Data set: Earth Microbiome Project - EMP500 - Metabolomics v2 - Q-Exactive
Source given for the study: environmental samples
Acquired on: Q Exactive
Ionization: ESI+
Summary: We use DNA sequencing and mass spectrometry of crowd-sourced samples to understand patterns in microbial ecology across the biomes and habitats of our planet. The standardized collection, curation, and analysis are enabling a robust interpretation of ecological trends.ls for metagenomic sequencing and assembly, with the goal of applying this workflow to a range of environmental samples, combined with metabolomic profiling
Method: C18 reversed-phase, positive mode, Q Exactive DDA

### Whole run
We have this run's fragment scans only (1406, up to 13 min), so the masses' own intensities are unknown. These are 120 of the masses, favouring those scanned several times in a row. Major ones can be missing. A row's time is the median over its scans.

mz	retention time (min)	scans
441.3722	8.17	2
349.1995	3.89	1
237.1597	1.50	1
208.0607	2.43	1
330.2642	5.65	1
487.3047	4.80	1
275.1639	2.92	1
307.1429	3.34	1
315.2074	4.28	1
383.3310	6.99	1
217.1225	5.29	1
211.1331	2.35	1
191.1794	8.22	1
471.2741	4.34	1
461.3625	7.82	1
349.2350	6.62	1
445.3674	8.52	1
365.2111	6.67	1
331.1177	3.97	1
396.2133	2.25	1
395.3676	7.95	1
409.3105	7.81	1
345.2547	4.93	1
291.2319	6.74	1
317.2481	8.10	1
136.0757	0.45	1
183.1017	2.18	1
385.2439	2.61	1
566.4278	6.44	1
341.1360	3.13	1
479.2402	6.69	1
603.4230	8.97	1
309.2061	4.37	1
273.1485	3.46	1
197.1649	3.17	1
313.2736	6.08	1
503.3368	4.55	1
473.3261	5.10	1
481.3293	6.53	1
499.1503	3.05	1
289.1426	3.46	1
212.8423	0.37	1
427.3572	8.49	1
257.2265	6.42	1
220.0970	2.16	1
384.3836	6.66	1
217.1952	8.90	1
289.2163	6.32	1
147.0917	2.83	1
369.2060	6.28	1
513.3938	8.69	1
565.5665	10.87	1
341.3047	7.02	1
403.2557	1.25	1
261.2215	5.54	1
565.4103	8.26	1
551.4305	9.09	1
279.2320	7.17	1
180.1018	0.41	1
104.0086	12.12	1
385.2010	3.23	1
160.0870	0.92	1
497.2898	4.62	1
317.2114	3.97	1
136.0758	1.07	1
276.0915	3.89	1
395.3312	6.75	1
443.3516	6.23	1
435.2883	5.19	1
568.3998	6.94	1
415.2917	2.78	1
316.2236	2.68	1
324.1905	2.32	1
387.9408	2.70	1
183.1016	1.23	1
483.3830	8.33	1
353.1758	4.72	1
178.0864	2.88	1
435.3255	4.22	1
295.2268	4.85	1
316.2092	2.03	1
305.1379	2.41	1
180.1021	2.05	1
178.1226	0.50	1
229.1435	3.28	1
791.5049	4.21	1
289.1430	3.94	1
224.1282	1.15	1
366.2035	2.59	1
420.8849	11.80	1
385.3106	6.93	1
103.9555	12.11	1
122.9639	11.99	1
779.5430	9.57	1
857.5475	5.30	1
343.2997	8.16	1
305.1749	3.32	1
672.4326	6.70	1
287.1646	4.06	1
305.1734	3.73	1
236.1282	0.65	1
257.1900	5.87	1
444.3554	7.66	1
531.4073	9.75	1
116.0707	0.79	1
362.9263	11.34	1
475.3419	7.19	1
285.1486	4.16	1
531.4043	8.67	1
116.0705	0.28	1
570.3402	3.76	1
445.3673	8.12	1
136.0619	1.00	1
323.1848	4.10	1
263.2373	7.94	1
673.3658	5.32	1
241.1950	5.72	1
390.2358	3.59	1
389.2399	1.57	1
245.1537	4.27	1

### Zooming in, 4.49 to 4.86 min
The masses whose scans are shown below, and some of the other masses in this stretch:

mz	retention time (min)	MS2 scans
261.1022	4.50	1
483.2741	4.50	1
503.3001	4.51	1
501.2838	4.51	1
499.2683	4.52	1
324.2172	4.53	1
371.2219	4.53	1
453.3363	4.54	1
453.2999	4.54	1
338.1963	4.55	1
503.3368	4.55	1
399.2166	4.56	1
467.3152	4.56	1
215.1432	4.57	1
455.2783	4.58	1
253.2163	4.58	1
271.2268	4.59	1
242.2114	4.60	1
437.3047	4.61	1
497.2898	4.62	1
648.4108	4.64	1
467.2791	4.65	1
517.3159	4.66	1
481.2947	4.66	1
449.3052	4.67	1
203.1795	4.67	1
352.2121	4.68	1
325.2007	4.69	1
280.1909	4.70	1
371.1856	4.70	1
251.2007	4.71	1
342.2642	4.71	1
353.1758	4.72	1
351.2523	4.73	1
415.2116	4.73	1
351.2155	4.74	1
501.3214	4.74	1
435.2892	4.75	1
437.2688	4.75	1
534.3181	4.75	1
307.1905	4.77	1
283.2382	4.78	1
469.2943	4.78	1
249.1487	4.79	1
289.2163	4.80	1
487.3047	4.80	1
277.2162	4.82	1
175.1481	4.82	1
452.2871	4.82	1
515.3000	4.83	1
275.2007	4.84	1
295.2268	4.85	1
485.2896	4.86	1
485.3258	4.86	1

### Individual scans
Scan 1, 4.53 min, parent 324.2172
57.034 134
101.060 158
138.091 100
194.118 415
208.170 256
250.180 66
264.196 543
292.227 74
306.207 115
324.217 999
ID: Ion formula C18H30NO4+; adduct and structure open. Confidence 0.99.
Assigned peaks: 57.034 C3H5O+ | 101.060 C5H9O2+ | 138.091 C8H12NO+ | 194.118 C11H16NO2+ | 208.170 C13H22NO+ | 250.180 C15H24NO2+ | 264.196 C16H26NO2+ | 306.207 C18H28NO3+ | 324.217 C18H30NO4+ precursor

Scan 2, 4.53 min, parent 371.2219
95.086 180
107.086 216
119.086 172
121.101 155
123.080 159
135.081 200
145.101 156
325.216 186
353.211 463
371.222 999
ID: Ion formula C23H31O4+; adduct and structure open. Confidence 1.00.
Assigned peaks: 95.086 C7H11+ | 107.086 C8H11+ | 119.086 C9H11+ | 123.080 C8H11O+ | 135.081 C9H11O+ | 325.216 C22H29O2+ | 353.211 C23H29O3+ | 371.222 C23H31O4+ precursor

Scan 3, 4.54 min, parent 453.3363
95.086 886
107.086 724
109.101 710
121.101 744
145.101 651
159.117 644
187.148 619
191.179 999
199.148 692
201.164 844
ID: Ion formula C30H45O3+; adduct and structure open. Confidence 1.00. Class: Prenol lipids.
Assigned peaks: 95.086 C7H11+ | 107.086 C8H11+ | 109.101 C8H13+ | 187.148 C14H19+ | 191.179 C14H23+ | 199.148 C15H19+ | 201.164 C15H21+

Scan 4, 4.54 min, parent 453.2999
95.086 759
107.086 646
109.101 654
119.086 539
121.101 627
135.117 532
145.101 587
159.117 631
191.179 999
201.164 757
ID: Best ion formula, uncertain: C29H41O4+. Confidence 0.50.
Assigned peaks: 95.086 C7H11+ | 107.086 C8H11+ | 109.101 C8H13+ | 119.086 C9H11+ | 191.179 C14H23+ | 201.164 C15H21+

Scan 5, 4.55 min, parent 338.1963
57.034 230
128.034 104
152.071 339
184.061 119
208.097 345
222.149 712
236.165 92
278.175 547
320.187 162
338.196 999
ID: Ion formula C18H28NO5+; adduct and structure open. Confidence 0.99.
Assigned peaks: 57.034 C3H5O+ | 128.034 C5H6NO3+ | 152.071 C8H10NO2+ | 184.061 C8H10NO4+ | 208.097 C11H14NO3+ | 222.149 C13H20NO2+ | 236.165 C14H22NO2+ | 278.175 C16H24NO3+ | 338.196 C18H28NO5+ precursor

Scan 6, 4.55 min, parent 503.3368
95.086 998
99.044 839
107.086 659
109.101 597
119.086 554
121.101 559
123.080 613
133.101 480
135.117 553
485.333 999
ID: Ion formula C30H47O6+; adduct and structure open. Confidence 0.99.
Assigned peaks: 95.086 C7H11+ | 99.044 C5H7O2+ | 107.086 C8H11+ | 109.101 C8H13+ | 119.086 C9H11+ | 123.080 C8H11O+

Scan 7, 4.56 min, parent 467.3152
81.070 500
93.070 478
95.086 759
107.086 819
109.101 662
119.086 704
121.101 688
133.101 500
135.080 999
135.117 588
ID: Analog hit: Alisol B 23-acetate | CC(=O)OC(CC(C)C1=C2CC(O)C3C4(C)CCC(=O)C(C)(C)C4CCC3(C)C2(C)CC1)C1OC1(C)C | [M+H-H2O]+ | delta -30.0470 | -C2H6. (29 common, 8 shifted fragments) Ion formula C30H43O4+. The formula is firmer than the structure.
Assigned peaks: 81.070 C6H9+ | 93.070 C7H9+ | 95.086 C7H11+ | 107.086 C8H11+ | 109.101 C8H13+ | 119.086 C9H11+

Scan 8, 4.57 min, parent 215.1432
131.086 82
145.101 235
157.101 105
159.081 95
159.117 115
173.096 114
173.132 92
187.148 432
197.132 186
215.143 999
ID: Ion formula C15H19O+; adduct and structure open. Confidence 1.00. Class: Prenol lipids.
Assigned peaks: 131.086 C10H11+ | 157.101 C12H13+ | 159.081 C11H11O+ | 173.096 C12H13O+ | 187.148 C14H19+ | 197.132 C15H17+ | 215.143 C15H19O+ precursor

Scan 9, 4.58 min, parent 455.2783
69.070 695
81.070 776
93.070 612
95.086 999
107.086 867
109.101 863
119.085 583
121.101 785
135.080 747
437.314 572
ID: Best ion formula, uncertain: C28H39O5+. A better scan would help confirm this. Confidence 0.77.
Assigned peaks: 69.070 C5H9+ | 81.070 C6H9+ | 93.070 C7H9+ | 95.086 C7H11+ | 107.086 C8H11+ | 109.101 C8H13+ | 119.085 C9H11+ | 135.080 C9H11O+

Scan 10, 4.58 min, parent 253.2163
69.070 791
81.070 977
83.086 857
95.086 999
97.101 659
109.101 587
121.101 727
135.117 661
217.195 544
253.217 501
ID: Ion formula C16H29O2+; adduct and structure open. Confidence 1.00. Class: Fatty Acyls.
Assigned peaks: 69.070 C5H9+ | 81.070 C6H9+ | 83.086 C6H11+ | 95.086 C7H11+ | 97.101 C7H13+ | 109.101 C8H13+ | 217.195 C16H25+ | 253.217 C16H29O2+ precursor

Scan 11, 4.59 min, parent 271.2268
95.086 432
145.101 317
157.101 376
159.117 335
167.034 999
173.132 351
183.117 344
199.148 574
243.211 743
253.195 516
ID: Ion formula C16H31O3+; adduct and structure open. A better scan would help confirm this.

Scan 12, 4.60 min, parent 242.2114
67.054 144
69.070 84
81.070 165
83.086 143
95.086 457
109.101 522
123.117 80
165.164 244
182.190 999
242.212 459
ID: Likely formula C14H27NO2 ([M+H]+, ion C14H28NO2+). Confidence 0.84.
Assigned peaks: 67.054 C5H7+ | 69.070 C5H9+ | 81.070 C6H9+ | 83.086 C6H11+ | 95.086 C7H11+ | 109.101 C8H13+ | 165.164 C12H21+ | 182.190 C12H24N+ | 242.212 C14H28NO2+ precursor

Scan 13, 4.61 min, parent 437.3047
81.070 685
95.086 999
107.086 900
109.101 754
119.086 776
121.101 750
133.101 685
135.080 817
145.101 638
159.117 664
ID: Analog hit: enoxolone | CC1(C(=O)O)CCC2(C)CCC3(C)C(=CC(=O)C4C5(C)CCC(O)C(C)(C)C5CCC43C)C2C1 | [M+H-H2O]+ | delta -16.0313 | -CH4. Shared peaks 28, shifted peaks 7. That gives C29H41O3+. The scaffold is a hypothesis.
Assigned peaks: 81.070 C6H9+ | 95.086 C7H11+ | 107.086 C8H11+ | 109.101 C8H13+ | 119.086 C9H11+ | 135.080 C9H11O+

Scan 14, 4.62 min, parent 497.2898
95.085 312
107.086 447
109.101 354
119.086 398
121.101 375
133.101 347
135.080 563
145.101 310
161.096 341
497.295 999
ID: Formula candidates: C30H41O6+ 0.89. Under C30H41O6+: assigned ions: 161.096 C11H13O+, 135.080 C9H11O+, 119.086 C9H11+, 109.101 C8H13+, 107.086 C8H11+, 95.085 C7H11+. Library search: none.

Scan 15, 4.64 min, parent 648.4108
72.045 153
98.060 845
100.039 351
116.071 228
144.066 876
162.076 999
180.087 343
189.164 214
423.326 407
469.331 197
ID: Best ion formula, uncertain: C36H58NO9+. Confidence 0.66.
Assigned peaks: 72.045 C3H6NO+ | 98.060 C5H8NO+ | 100.039 C4H6NO2+ | 116.071 C5H10NO2+ | 144.066 C6H10NO3+ | 162.076 C6H12NO4+ | 180.087 C6H14NO5+ | 189.164 C14H21+ | 423.326 C29H43O2+ | 469.331 C30H45O4+

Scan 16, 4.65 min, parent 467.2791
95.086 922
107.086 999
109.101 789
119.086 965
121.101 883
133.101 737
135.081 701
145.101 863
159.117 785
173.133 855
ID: Level 3: related to the [M+H]+ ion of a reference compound, C#CCOC(=O)C1(C)CCC2(C)CCC3(C)C(=C2C1)CC(=O)C1C2(C)CCC(OC(C)=O)C(C)(C)C2CCC13C, with -C6H12 (-84.0939 Da). 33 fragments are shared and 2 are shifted. Ion C29H39O5+, neutral C29H38O5. The scaffold is a hypothesis.
Assigned peaks: 95.086 C7H11+ | 107.086 C8H11+ | 109.101 C8H13+ | 119.086 C9H11+ | 135.081 C9H11O+

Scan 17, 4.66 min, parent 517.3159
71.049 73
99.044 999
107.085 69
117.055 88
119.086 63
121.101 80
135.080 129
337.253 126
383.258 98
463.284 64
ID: Ion formula C30H45O7+; adduct and structure open. Confidence 0.98.
Assigned peaks: 71.049 C4H7O+ | 99.044 C5H7O2+ | 107.085 C8H11+ | 117.055 C5H9O3+ | 119.086 C9H11+ | 135.080 C9H11O+ | 337.253 C24H33O+ | 383.258 C25H35O3+ | 463.284 C30H39O4+

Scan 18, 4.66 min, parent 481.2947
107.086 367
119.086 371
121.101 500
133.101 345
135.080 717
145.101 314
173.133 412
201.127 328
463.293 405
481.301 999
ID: Formula candidates: C30H41O5+ 0.64. Under C30H41O5+: assigned ions: 201.127 C14H17O+, 135.080 C9H11O+, 119.086 C9H11+, 107.086 C8H11+. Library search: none.

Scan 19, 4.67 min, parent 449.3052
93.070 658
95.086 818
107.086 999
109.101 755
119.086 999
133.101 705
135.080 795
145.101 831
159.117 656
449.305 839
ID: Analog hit: enoxolone | CC1(C(=O)O)CCC2(C)CCC3(C)C(=CC(=O)C4C5(C)CCC(O)C(C)(C)C5CCC43C)C2C1 | [M+H-H2O]+ | delta -4.0313 | -H4. 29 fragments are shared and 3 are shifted. Ion formula C30H41O3+. Treat the relationship as a lead only.
Assigned peaks: 93.070 C7H9+ | 95.086 C7H11+ | 107.086 C8H11+ | 109.101 C8H13+ | 119.086 C9H11+ | 135.080 C9H11O+ | 449.305 C30H41O3+ precursor

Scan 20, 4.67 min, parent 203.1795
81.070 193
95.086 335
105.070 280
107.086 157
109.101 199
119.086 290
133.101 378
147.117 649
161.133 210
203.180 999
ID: Ion formula C15H23+; adduct and structure open. Confidence 1.00.
Assigned peaks: 81.070 C6H9+ | 95.086 C7H11+ | 105.070 C8H9+ | 107.086 C8H11+ | 109.101 C8H13+ | 119.086 C9H11+ | 203.180 C15H23+ precursor

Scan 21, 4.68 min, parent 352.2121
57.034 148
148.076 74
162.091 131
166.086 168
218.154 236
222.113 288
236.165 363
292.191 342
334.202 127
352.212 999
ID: Likely formula C19H29NO5 ([M+H]+, ion C19H30NO5+). Confidence 0.81.
Assigned peaks: 57.034 C3H5O+ | 148.076 C9H10NO+ | 162.091 C10H12NO+ | 166.086 C9H12NO2+ | 218.154 C14H20NO+ | 222.113 C12H16NO3+ | 236.165 C14H22NO2+ | 292.191 C17H26NO3+ | 334.202 C19H28NO4+ | 352.212 C19H30NO5+ precursor

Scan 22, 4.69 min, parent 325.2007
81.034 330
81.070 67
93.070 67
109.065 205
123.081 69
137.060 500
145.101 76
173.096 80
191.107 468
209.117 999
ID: Ion formula C18H29O5+; adduct and structure open. Confidence 0.93.
Assigned peaks: 81.034 C5H5O+ | 81.070 C6H9+ | 93.070 C7H9+ | 109.065 C7H9O+ | 123.081 C8H11O+ | 137.060 C8H9O2+ | 173.096 C12H13O+ | 191.107 C12H15O2+ | 209.117 C12H17O3+

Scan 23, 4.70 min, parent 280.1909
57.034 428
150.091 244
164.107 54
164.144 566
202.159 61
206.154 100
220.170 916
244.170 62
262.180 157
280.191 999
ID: Ion formula C16H26NO3+; adduct and structure open. Confidence 1.00.
Assigned peaks: 57.034 C3H5O+ | 150.091 C9H12NO+ | 164.107 C10H14NO+ | 164.144 C11H18N+ | 202.159 C14H20N+ | 206.154 C13H20NO+ | 220.170 C14H22NO+ | 244.170 C16H22NO+ | 262.180 C16H24NO2+ | 280.191 C16H26NO3+ precursor

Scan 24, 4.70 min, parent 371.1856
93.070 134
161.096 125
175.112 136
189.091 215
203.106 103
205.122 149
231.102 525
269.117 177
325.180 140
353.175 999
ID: Ion formula C22H27O5+; adduct and structure open. Confidence 1.00.
Assigned peaks: 93.070 C7H9+ | 161.096 C11H13O+ | 175.112 C12H15O+ | 189.091 C12H13O2+ | 203.106 C13H15O2+ | 205.122 C13H17O2+ | 231.102 C14H15O3+ | 269.117 C17H17O3+ | 325.180 C21H25O3+ | 353.175 C22H25O4+

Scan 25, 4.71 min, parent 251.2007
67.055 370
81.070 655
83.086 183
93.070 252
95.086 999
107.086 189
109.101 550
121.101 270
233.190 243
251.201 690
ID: Ion formula C16H27O2+; adduct and structure open. Confidence 1.00. Class: Fatty Acyls.
Assigned peaks: 67.055 C5H7+ | 81.070 C6H9+ | 83.086 C6H11+ | 93.070 C7H9+ | 95.086 C7H11+ | 107.086 C8H11+ | 109.101 C8H13+ | 233.190 C16H25O+ | 251.201 C16H27O2+ precursor

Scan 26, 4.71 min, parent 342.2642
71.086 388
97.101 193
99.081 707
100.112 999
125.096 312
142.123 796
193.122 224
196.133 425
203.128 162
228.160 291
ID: Best ion formula, uncertain: C19H36NO4+. Confidence 0.89.
Assigned peaks: 71.086 C5H11+ | 97.101 C7H13+ | 99.081 C6H11O+ | 100.112 C6H14N+ | 125.096 C8H13O+ | 142.123 C8H16NO+ | 196.133 C11H18NO2+ | 203.128 C10H19O4+ | 228.160 C12H22NO3+

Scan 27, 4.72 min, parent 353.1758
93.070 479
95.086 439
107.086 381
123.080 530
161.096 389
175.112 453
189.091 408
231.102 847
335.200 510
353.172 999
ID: Best ion formula, uncertain: C22H25O4+. Another ion of the same compound would help confirm this. Confidence 0.86.
Assigned peaks: 93.070 C7H9+ | 95.086 C7H11+ | 107.086 C8H11+ | 123.080 C8H11O+ | 161.096 C11H13O+ | 175.112 C12H15O+ | 189.091 C12H13O2+ | 231.102 C14H15O3+ | 353.172 C22H25O4+ precursor

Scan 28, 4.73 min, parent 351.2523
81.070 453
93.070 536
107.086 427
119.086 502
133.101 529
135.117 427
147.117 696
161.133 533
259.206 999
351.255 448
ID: Likely formula C21H34O4 ([M+H]+, ion C21H35O4+). Confidence 0.93.
Assigned peaks: 81.070 C6H9+ | 93.070 C7H9+ | 107.086 C8H11+ | 119.086 C9H11+ | 259.206 C18H27O+ | 351.255 C21H35O4+ precursor

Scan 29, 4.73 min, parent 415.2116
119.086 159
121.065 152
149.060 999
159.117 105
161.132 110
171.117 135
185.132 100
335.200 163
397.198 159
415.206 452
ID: Ion formula C24H31O6+; adduct and structure open. Confidence 0.99.
Assigned peaks: 119.086 C9H11+ | 121.065 C8H9O+ | 149.060 C9H9O2+ | 171.117 C13H15+ | 185.132 C14H17+ | 335.200 C23H27O2+

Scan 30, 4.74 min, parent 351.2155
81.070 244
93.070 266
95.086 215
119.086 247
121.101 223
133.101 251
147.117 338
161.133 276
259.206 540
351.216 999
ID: Ion formula C20H31O5+; adduct and structure open. Confidence 0.99.
Assigned peaks: 81.070 C6H9+ | 93.070 C7H9+ | 95.086 C7H11+ | 119.086 C9H11+ | 259.206 C18H27O+ | 351.216 C20H31O5+ precursor

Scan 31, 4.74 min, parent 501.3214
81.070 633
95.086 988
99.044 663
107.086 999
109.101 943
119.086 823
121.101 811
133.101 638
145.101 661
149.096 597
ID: Ion formula C30H45O6+; adduct and structure open. Confidence 0.99.
Assigned peaks: 81.070 C6H9+ | 95.086 C7H11+ | 99.044 C5H7O2+ | 107.086 C8H11+ | 109.101 C8H13+ | 119.086 C9H11+ | 149.096 C10H13O+

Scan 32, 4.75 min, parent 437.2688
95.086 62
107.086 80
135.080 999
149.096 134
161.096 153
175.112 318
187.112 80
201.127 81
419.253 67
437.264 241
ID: Best ion formula, uncertain: C28H37O4+. Confidence 0.80.
Structure candidates for C28H36O4 [M+H]+, most likely first: Azadirone, CC(=O)OC1CC2C(C)(C)C(=O)C=CC2(C)C2CCC3(C)C(=CCC3c3ccoc3)C12C (0.35) | CCOC1C2OCC3(C)C=CC(=O)C(C)(C23)C2CCC3(C)C(=CCC3c3ccoc3)C12C (0.06) | Paraminabeolide A, CC1=C(C)C(=O)OC(C(C)C2CCC3C4CCC5=CC(=O)C=CC5(C)C4CCC23C=O)C1 (0.05) | something else (0.54)
Assigned peaks: 95.086 C7H11+ | 107.086 C8H11+ | 135.080 C9H11O+ | 149.096 C10H13O+ | 161.096 C11H13O+ | 175.112 C12H15O+ | 187.112 C13H15O+ | 201.127 C14H17O+ | 437.264 C28H37O4+ precursor

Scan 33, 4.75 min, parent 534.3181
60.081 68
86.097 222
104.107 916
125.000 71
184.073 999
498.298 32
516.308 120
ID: Probably PC 18:2, C26H48NO8P, as [M+H]+. Confidence 0.88.
Assigned peaks: 60.081 C3H10N+ | 86.097 C5H12N+ | 104.107 C5H14NO+ | 125.000 C2H6O4P+ | 184.073 C5H15NO4P+ | 516.308 C26H47NO7P+

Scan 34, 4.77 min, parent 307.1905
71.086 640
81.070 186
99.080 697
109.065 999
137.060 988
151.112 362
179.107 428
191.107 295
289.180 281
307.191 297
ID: Ion formula C18H27O4+; adduct and structure open. Confidence 1.00.
Assigned peaks: 71.086 C5H11+ | 81.070 C6H9+ | 99.080 C6H11O+ | 109.065 C7H9O+ | 137.060 C8H9O2+ | 151.112 C10H15O+ | 179.107 C11H15O2+ | 191.107 C12H15O2+ | 289.180 C18H25O3+ | 307.191 C18H27O4+ precursor

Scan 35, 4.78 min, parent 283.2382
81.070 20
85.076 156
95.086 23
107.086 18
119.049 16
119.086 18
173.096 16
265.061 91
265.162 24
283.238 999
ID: Small ions: 119.086 C9H11+, 107.086 C8H11+, 95.086 C7H11+, 85.076 C4H9N2+, 81.070 C6H9+. No formula scored well. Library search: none.

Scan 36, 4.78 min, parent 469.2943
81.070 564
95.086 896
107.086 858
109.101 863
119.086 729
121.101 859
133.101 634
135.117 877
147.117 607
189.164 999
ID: Best ion formula, uncertain: C29H41O5+. Confidence 0.77.
Assigned peaks: 81.070 C6H9+ | 95.086 C7H11+ | 107.086 C8H11+ | 109.101 C8H13+ | 119.086 C9H11+ | 189.164 C14H21+

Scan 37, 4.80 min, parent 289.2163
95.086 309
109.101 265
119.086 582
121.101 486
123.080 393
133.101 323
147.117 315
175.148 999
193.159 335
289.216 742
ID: Ion formula C19H29O2+; adduct and structure open. Confidence 1.00.
Assigned peaks: 95.086 C7H11+ | 109.101 C8H13+ | 119.086 C9H11+ | 123.080 C8H11O+ | 175.148 C13H19+ | 193.159 C13H21O+ | 289.216 C19H29O2+ precursor

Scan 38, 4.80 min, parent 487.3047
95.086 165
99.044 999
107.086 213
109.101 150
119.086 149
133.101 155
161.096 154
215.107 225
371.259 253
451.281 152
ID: Best ion formula, uncertain: C29H43O6+. Confidence 0.53.
Assigned peaks: 95.086 C7H11+ | 99.044 C5H7O2+ | 107.086 C8H11+ | 109.101 C8H13+ | 119.086 C9H11+ | 161.096 C11H13O+ | 215.107 C14H15O2+ | 371.259 C24H35O3+

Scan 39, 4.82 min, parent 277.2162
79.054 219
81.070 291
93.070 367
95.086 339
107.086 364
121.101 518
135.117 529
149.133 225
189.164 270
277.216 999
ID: Ion formula C18H29O2+; adduct and structure open. Confidence 1.00.
Assigned peaks: 79.054 C6H7+ | 81.070 C6H9+ | 93.070 C7H9+ | 95.086 C7H11+ | 107.086 C8H11+ | 149.133 C11H17+ | 189.164 C14H21+ | 277.216 C18H29O2+ precursor

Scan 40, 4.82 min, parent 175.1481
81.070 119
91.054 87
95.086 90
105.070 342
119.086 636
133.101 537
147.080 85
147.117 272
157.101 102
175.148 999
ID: Ion formula C13H19+; adduct and structure open. Confidence 1.00.
Structure candidates for C13H20O [M+H-H2O]+, most likely first: 2,5,5-trimethyl-1,3,6,7-tetrahydronaphthalen-2-ol, CC1(O)CC=C2C(=CCCC2(C)C)C1 (0.12) | CC1=CC2=CC(O)CC(C)(C)C2CC1 (in silico) (0.03) | something else (0.85)
Assigned peaks: 81.070 C6H9+ | 91.054 C7H7+ | 95.086 C7H11+ | 105.070 C8H9+ | 119.086 C9H11+ | 175.148 C13H19+ precursor

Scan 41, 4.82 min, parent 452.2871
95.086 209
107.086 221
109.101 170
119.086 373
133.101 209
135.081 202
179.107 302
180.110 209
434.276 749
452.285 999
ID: Precursor loses H2O to 434.276. Small ions: 135.081 C9H11O+, 119.086 C9H11+, 109.101 C8H13+, 107.086 C8H11+, 95.086 C7H11+. No formula scored well. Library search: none.

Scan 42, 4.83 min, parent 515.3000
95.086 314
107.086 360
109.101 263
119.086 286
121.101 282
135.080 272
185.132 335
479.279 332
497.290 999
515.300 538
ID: Ion formula C30H43O7+; adduct and structure open. Confidence 0.92.
Assigned peaks: 95.086 C7H11+ | 107.086 C8H11+ | 109.101 C8H13+ | 119.086 C9H11+ | 135.080 C9H11O+ | 185.132 C14H17+ | 479.279 C30H39O5+ | 497.290 C30H41O6+ | 515.300 C30H43O7+ precursor

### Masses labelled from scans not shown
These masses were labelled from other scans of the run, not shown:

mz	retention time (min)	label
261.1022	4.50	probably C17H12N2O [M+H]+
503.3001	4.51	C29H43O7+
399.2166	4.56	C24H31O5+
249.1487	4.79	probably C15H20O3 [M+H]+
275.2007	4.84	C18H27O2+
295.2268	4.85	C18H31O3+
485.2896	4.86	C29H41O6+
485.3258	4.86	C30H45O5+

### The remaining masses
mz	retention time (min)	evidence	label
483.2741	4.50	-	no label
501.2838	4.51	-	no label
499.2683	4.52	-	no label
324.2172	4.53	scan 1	C18H30NO4+
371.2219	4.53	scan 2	C23H31O4+
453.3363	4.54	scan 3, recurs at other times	C30H45O3+ (perhaps background, or a peak's tail)
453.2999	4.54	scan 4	tentatively C29H41O4+
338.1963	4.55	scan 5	C18H28NO5+
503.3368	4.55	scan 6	C30H47O6+
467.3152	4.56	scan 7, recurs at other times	C30H43O4+ (perhaps background, or a peak's tail)
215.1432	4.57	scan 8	C15H19O+
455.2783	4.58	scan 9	tentatively C28H39O5+
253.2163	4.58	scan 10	C16H29O2+
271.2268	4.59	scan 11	probably C16H31O3+
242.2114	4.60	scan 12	probably C14H27NO2 [M+H]+
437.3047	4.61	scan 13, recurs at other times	C29H41O3+ (perhaps background, or a peak's tail)
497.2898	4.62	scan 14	no label
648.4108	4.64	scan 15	tentatively C36H58NO9+
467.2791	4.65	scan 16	probably C29H38O5 [M+H]+
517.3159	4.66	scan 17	C30H45O7+
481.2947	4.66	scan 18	no label
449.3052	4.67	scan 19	C30H41O3+
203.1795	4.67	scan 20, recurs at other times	C15H23+ (perhaps background, or a peak's tail)
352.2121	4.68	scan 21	probably C19H29NO5 [M+H]+
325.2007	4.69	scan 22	C18H29O5+
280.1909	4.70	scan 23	C16H26NO3+
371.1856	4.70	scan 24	C22H27O5+
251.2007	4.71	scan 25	C16H27O2+
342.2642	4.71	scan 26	tentatively C19H36NO4+
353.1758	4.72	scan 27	tentatively C22H25O4+
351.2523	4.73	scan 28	probably C21H34O4 [M+H]+
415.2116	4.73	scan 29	C24H31O6+
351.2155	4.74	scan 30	C20H31O5+
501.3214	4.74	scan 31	C30H45O6+
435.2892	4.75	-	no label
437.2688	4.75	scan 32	tentatively C28H37O4+
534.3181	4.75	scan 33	likely PC 18:2, C26H48NO8P [M+H]+
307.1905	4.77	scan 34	C18H27O4+
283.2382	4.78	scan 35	no label
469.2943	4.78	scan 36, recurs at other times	tentatively C29H41O5+ (perhaps background, or a peak's tail)
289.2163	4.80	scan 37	C19H29O2+
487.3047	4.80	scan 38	tentatively C29H43O6+
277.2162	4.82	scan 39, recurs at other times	C18H29O2+ (perhaps background, or a peak's tail)
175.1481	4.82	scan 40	C13H19+
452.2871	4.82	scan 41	no label
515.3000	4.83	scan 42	C30H43O7+